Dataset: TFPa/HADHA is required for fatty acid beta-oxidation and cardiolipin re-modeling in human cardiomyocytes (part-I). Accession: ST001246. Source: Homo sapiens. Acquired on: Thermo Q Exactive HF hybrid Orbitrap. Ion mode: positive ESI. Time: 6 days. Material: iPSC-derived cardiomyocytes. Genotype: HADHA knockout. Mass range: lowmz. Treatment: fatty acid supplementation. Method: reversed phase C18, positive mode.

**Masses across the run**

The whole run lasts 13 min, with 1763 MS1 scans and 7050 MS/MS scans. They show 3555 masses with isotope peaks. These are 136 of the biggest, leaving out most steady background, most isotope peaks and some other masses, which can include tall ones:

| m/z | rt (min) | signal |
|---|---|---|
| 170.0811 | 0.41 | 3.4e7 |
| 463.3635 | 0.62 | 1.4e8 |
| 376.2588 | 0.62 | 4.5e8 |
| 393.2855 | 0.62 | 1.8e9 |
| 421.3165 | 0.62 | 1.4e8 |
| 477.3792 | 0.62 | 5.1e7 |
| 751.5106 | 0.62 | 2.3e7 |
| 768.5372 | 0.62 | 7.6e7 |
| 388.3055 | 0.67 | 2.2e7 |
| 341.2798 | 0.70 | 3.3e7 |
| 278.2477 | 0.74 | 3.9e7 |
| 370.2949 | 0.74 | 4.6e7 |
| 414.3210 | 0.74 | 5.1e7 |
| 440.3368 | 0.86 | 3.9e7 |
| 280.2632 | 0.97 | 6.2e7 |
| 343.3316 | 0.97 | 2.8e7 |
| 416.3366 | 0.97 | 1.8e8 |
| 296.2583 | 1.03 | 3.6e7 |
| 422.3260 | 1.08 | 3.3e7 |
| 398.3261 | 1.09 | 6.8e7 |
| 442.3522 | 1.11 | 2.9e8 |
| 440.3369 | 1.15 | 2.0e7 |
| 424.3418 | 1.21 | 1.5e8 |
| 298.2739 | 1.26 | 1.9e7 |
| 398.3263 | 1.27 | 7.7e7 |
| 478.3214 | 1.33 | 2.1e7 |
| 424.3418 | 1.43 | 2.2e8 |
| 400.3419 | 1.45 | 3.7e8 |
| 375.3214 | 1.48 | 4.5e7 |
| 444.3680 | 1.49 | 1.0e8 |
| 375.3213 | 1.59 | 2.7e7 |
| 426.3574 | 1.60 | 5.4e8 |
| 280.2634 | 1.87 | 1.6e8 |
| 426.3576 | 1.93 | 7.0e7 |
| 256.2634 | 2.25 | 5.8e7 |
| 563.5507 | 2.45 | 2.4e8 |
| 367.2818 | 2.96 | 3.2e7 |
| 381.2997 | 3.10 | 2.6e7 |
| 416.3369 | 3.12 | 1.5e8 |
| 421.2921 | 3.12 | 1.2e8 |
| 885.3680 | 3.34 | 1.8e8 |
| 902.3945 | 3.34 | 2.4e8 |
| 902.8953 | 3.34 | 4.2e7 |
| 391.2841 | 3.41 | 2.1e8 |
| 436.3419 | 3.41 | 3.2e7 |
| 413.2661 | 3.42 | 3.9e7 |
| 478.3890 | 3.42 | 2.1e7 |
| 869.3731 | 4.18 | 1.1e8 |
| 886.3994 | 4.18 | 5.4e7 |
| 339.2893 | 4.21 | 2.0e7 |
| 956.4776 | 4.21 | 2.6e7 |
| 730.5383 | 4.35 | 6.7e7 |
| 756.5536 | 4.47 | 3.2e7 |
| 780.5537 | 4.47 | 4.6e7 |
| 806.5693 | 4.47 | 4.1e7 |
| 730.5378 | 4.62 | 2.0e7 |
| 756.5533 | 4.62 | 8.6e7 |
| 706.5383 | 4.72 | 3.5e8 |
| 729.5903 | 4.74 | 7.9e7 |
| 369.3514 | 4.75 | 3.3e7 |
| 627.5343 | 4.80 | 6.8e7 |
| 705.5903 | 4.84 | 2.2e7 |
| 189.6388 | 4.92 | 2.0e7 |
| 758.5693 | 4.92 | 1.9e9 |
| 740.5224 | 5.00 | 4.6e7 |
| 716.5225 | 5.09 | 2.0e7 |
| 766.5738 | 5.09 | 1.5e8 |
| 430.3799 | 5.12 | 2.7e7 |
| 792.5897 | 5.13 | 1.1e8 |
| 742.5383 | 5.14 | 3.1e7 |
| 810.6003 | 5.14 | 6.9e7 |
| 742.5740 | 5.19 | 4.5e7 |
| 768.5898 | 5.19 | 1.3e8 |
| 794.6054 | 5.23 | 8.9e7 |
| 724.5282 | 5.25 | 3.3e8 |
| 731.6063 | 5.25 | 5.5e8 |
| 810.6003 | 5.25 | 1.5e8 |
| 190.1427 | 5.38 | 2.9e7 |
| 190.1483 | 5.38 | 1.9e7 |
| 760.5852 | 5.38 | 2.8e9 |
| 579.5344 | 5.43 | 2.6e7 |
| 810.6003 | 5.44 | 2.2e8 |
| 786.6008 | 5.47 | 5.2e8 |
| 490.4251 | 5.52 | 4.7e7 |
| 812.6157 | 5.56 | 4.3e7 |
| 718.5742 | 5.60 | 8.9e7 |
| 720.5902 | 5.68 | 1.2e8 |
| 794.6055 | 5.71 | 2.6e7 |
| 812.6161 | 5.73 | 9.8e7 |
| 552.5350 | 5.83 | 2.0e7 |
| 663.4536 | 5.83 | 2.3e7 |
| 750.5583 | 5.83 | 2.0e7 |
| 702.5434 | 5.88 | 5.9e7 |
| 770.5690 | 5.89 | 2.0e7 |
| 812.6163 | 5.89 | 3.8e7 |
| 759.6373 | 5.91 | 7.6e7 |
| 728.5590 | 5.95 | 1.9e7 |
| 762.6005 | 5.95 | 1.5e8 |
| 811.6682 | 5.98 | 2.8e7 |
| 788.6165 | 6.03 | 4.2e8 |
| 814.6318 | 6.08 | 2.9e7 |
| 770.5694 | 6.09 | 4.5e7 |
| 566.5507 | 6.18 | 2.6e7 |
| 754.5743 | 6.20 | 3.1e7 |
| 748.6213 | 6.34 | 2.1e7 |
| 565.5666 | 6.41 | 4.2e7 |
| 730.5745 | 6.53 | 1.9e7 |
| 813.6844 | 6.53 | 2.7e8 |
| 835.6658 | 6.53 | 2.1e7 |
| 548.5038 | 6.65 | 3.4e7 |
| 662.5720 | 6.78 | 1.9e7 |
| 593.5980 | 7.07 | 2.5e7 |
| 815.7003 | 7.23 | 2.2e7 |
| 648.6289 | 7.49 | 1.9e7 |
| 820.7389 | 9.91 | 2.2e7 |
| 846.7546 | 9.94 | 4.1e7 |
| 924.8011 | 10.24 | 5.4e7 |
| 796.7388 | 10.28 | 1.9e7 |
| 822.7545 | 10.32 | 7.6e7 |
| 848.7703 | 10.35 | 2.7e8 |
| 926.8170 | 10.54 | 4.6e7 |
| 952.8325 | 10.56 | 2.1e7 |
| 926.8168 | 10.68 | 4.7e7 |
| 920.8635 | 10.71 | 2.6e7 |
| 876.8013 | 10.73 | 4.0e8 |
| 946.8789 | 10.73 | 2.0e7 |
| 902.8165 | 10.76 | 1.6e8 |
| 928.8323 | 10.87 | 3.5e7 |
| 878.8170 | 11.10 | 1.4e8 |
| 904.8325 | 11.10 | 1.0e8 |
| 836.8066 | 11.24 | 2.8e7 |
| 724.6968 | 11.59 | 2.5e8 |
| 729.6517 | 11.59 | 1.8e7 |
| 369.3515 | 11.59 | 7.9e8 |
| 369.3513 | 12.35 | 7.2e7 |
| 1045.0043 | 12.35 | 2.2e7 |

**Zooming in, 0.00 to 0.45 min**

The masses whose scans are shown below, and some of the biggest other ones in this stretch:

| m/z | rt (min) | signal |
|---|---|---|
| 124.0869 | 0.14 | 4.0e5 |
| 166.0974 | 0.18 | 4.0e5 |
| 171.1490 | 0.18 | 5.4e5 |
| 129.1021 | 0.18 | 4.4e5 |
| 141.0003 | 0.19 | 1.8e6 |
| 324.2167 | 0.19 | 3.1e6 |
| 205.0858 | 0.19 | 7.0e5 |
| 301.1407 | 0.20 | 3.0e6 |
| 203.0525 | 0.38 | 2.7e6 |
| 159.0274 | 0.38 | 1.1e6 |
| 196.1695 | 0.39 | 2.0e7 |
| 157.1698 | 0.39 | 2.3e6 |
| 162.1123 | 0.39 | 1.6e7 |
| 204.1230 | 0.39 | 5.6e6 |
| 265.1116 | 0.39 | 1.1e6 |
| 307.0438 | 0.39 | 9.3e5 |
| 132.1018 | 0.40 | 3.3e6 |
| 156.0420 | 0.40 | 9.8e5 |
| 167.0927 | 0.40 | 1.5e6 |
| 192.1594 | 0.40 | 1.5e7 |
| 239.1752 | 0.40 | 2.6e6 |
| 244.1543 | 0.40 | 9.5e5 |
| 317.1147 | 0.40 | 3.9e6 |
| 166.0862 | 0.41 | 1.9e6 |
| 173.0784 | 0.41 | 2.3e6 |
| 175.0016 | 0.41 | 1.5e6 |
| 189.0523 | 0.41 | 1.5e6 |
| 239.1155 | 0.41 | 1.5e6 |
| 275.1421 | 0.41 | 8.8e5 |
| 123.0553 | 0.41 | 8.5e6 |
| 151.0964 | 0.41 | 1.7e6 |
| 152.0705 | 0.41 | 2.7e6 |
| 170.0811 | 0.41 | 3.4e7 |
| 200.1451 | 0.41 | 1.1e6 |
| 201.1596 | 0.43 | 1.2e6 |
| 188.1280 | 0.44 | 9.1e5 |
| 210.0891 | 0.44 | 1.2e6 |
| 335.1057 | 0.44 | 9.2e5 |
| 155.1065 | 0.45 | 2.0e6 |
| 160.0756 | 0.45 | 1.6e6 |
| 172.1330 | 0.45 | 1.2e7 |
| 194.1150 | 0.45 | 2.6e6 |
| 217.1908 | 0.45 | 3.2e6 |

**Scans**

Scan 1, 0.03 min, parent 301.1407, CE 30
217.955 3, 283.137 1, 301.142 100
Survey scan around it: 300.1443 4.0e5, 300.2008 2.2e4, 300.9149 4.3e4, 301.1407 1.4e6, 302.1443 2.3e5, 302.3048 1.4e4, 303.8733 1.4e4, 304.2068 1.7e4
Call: Composition C16H22NaO4+; not identified further. Another ion of the same compound would help confirm this.

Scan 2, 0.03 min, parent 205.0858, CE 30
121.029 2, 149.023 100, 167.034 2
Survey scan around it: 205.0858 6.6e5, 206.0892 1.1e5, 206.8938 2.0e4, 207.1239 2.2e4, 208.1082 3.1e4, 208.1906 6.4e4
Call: Composition C12H13O3+; not identified further. Confidence 0.99.
Fragment ions: 149.023 C8H5O3+

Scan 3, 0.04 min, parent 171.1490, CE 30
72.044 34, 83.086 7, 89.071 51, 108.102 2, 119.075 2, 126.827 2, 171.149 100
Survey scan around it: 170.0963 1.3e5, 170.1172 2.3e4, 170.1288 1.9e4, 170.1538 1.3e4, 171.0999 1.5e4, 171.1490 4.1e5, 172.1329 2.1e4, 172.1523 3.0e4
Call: C9H19N2O+; most likely C9H18N2O as [M+H]+. No structure assigned. Confidence 0.90.
Chance of each structure for C9H18N2O [M+H]+: 23% 3-Cyclohexyl-1,1-dimethylurea, CN(C)C(=O)NC1CCCCC1 | 77% none of these
Fragment ions: 72.044 C3H6NO+ | 83.086 C6H11+ | 89.071 C3H9N2O+ | 171.149 C9H19N2O+ precursor

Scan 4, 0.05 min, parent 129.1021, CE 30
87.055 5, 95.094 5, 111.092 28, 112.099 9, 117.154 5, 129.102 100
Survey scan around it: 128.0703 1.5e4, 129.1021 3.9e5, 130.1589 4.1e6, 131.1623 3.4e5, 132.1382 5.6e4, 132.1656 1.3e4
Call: C6H13N2O+; most likely C6H12N2O as [M+H]+. No structure assigned. Confidence 0.85.
Fragment ions: 87.055 C3H7N2O+ | 111.092 C6H11N2+ | 129.102 C6H13N2O+ precursor

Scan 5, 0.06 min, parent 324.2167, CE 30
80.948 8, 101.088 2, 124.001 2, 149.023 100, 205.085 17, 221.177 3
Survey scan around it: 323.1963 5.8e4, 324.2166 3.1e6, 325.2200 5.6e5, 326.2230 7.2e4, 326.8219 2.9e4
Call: C18H30NO4+; most likely C18H26O4 as [M+NH4]+. No structure assigned. Confidence 0.98. Likely class: Benzene and substituted derivatives.
Chance of each structure for C18H26O4 [M+NH4]+: 12% 1-O-butyl 2-O-hexyl benzene-1,2-dicarboxylate, CCCCCCOC(=O)c1ccccc1C(=O)OCCCC | 88% none of these
Fragment ions: 149.023 C8H5O3+

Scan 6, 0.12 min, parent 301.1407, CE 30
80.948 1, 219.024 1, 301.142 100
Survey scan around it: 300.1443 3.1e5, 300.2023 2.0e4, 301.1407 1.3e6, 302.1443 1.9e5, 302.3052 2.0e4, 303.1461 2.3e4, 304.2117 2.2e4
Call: Composition C16H22NaO4+; not identified further. Another ion of the same compound would help confirm this.

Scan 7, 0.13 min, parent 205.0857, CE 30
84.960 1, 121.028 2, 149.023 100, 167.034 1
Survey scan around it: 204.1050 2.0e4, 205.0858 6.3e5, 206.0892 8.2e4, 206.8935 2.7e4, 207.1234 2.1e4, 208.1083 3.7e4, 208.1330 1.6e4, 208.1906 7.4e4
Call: Composition C12H13O3+; not identified further. Confidence 1.00.
Fragment ions: 149.023 C8H5O3+

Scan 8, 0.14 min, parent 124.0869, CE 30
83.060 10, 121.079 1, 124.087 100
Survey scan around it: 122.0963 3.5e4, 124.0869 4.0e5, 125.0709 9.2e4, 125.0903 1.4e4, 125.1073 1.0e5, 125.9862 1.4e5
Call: Composition C6H10N3+; not identified further. This scan alone may not settle the call. Confidence 0.98.
Fragment ions: 83.060 C4H7N2+ | 124.087 C6H10N3+ precursor

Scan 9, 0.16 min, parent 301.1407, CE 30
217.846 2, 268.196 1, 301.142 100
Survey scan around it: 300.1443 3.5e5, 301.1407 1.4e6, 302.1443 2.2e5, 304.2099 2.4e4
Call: Composition C16H22NaO4+; not identified further. Another ion of the same compound would help confirm this.

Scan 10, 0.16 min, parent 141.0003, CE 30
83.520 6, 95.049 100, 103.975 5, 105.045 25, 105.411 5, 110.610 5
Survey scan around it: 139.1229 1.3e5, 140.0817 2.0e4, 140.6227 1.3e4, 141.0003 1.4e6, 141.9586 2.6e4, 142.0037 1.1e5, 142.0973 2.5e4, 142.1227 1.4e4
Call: Composition C6H5O2S+; not identified further. This scan alone may not settle the call. Some main peaks are unassigned, so the spectrum may be mixed.

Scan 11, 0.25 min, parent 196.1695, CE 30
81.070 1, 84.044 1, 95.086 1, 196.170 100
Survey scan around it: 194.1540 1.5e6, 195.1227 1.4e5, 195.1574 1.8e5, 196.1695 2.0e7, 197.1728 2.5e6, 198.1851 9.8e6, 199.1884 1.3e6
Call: Composition C12H22NO+; not identified further. Confidence 1.00.
Fragment ions: 81.070 C6H9+ | 84.044 C4H6NO+ | 95.086 C7H11+ | 196.170 C12H22NO+ precursor

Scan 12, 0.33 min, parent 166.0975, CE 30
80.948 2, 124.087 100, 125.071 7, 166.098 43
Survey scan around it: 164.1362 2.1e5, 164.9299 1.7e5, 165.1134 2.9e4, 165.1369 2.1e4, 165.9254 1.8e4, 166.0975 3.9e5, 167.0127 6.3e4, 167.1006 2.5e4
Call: C8H12N3O+; most likely C8H11N3O as [M+H]+. No structure assigned. Confidence 0.99. Likely class: Organonitrogen compounds.
Chance of each structure for C8H11N3O [M+H]+: 8% N-(2,5-dimethylpyrimidin-4-yl)acetamide, CC(=O)Nc1nc(C)ncc1C (in silico) | 6% N-(2,6-dimethylpyrimidin-4-yl)acetamide, CC(=O)Nc1cc(C)nc(C)n1 (in silico) | 6% N-(4,6-dimethylpyrimidin-2-yl)acetamide, CC(=O)Nc1nc(C)cc(C)n1 | 80% none of these
Fragment ions: 124.087 C6H10N3+ | 125.071 C6H9N2O+ | 166.098 C8H12N3O+ precursor

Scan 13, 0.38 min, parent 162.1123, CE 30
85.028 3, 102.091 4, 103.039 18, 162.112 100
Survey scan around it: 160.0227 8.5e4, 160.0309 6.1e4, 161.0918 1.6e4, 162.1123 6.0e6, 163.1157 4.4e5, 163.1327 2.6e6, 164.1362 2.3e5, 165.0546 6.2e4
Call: Composition C7H16NO3+; not identified further. Confidence 1.00. Likely class: Organonitrogen compounds.
Fragment ions: 85.028 C4H5O2+ | 102.091 C5H12NO+ | 103.039 C4H7O3+ | 162.112 C7H16NO3+ precursor

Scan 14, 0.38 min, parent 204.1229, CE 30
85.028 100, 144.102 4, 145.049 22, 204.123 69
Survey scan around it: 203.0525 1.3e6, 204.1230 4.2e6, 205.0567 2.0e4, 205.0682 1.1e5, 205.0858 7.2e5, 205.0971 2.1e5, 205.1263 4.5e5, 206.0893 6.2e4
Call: Composition C9H18NO4+; not identified further. Confidence 1.00. Likely class: Carboxylic acids and derivatives.
Fragment ions: 85.028 C4H5O2+ | 144.102 C7H14NO2+ | 145.049 C6H9O4+ | 204.123 C9H18NO4+ precursor

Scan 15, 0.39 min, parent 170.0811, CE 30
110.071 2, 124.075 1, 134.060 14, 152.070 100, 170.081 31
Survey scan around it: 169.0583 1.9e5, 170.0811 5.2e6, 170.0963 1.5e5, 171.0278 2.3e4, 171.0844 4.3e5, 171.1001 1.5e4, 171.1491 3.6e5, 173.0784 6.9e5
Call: pyridoxine, Cc1ncc(CO)c(CO)c1O; C8H11NO3, [M+H]+. No standard was run. Confidence 0.91. Likely class: Pyridines and derivatives.
Chance of each structure for C8H11NO3 [M+H]+: 91% pyridoxine, Cc1ncc(CO)c(CO)c1O | 9% none of these
Fragment ions: 134.060 C8H8NO+ | 152.070 C8H10NO2+ | 170.081 C8H12NO3+ precursor

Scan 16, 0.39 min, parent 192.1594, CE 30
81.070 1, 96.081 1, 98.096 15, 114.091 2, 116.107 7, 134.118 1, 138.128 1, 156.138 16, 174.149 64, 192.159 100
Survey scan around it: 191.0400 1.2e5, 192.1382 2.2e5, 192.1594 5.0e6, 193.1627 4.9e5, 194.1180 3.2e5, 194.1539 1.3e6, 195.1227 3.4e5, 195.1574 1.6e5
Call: Putatively Triisopropanolamine (C9H21NO3, [M+H]+): C(C(C)O)N(CC(C)O)CC(C)O.
Fragment ions: 81.070 C6H9+ | 96.081 C6H10N+ | 98.096 C6H12N+ | 114.091 C6H12NO+ | 116.107 C6H14NO+ | 138.128 C9H16N+ | 156.138 C9H18NO+ | 174.149 C9H20NO2+ | 192.159 C9H22NO3+ precursor

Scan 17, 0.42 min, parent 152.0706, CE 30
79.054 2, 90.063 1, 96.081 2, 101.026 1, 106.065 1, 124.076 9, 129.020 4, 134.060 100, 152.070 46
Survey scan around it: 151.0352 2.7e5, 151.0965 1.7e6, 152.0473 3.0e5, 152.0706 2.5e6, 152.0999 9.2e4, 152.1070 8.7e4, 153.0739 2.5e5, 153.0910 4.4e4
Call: Comes out with scan 15, and together they fit one molecule, C8H11NO3, as [M+H]+ there and [M+H-H2O]+ here. That would make the ion C8H10NO2+.
Fragment ions: 124.076 C7H10NO+ | 134.060 C8H8NO+ | 152.070 C8H10NO2+ precursor

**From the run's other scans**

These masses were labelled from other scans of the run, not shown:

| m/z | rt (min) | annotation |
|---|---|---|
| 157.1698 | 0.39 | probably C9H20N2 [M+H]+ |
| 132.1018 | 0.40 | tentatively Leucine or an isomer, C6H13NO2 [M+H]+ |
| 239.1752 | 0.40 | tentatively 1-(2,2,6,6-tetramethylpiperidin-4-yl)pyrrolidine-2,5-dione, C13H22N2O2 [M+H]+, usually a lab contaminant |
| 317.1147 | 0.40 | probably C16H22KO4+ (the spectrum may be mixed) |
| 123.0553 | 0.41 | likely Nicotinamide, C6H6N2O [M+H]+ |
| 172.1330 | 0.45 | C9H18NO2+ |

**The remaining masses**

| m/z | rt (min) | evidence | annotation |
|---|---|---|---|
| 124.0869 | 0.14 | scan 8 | probably C6H10N3+ |
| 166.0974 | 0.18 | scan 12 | probably C8H11N3O [M+H]+ |
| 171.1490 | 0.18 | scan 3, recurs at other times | probably C9H18N2O [M+H]+ (perhaps background, or a peak's tail) |
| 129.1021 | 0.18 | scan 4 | probably C6H12N2O [M+H]+ |
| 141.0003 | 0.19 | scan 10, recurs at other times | probably C6H5O2S+ (the spectrum may be mixed) (perhaps background, or a peak's tail) |
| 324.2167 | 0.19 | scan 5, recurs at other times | probably C18H26O4 [M+NH4]+ (perhaps background, or a peak's tail) |
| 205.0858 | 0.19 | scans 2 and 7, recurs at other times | C12H13O3+ (perhaps background, or a peak's tail) |
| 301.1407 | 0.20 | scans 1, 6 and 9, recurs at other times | probably C16H22NaO4+ (perhaps background, or a peak's tail) |
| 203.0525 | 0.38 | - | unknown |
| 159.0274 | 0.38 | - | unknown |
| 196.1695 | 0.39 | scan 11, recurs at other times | C12H22NO+ (perhaps background, or a peak's tail) |
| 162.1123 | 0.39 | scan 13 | C7H16NO3+ |
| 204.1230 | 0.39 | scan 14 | C9H18NO4+ |
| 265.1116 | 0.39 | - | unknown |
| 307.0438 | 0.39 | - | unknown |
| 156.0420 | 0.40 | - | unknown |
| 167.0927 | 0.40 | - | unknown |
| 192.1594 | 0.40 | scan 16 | putatively Triisopropanolamine, C9H21NO3 [M+H]+, usually a lab contaminant |
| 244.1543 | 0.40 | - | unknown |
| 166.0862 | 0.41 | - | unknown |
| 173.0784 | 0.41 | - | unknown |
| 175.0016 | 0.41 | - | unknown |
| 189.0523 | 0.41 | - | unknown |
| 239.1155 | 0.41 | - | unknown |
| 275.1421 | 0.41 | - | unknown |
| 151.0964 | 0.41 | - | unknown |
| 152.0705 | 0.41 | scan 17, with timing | probably [M+H-H2O]+ of the molecule that gives 170.0811 (pyridoxine) |
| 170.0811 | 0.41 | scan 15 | pyridoxine, C8H11NO3 [M+H]+ |
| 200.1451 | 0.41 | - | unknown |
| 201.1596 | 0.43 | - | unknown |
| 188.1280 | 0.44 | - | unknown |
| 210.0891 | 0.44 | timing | probably [M+K]+ of the molecule that gives 172.1330 (C9H17NO2) |
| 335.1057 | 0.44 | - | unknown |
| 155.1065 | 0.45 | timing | probably [M+H-NH3]+ of the molecule that gives 172.1330 (C9H17NO2) |
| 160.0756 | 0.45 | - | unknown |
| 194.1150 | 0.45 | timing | probably [M+Na]+ of the molecule that gives 172.1330 (C9H17NO2) |
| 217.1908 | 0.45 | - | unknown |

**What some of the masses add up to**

- At 0.41 min, 2 masses probably come from one molecule, pyridoxine (C8H11NO3): 170.0811 [M+H]+ and 152.0705 [M+H-H2O]+.
- At 0.45 min, 4 masses probably come from one molecule, C9H17NO2: 172.1330 [M+H]+, 194.1150 [M+Na]+, 210.0891 [M+K]+ and 155.1065 [M+H-NH3]+.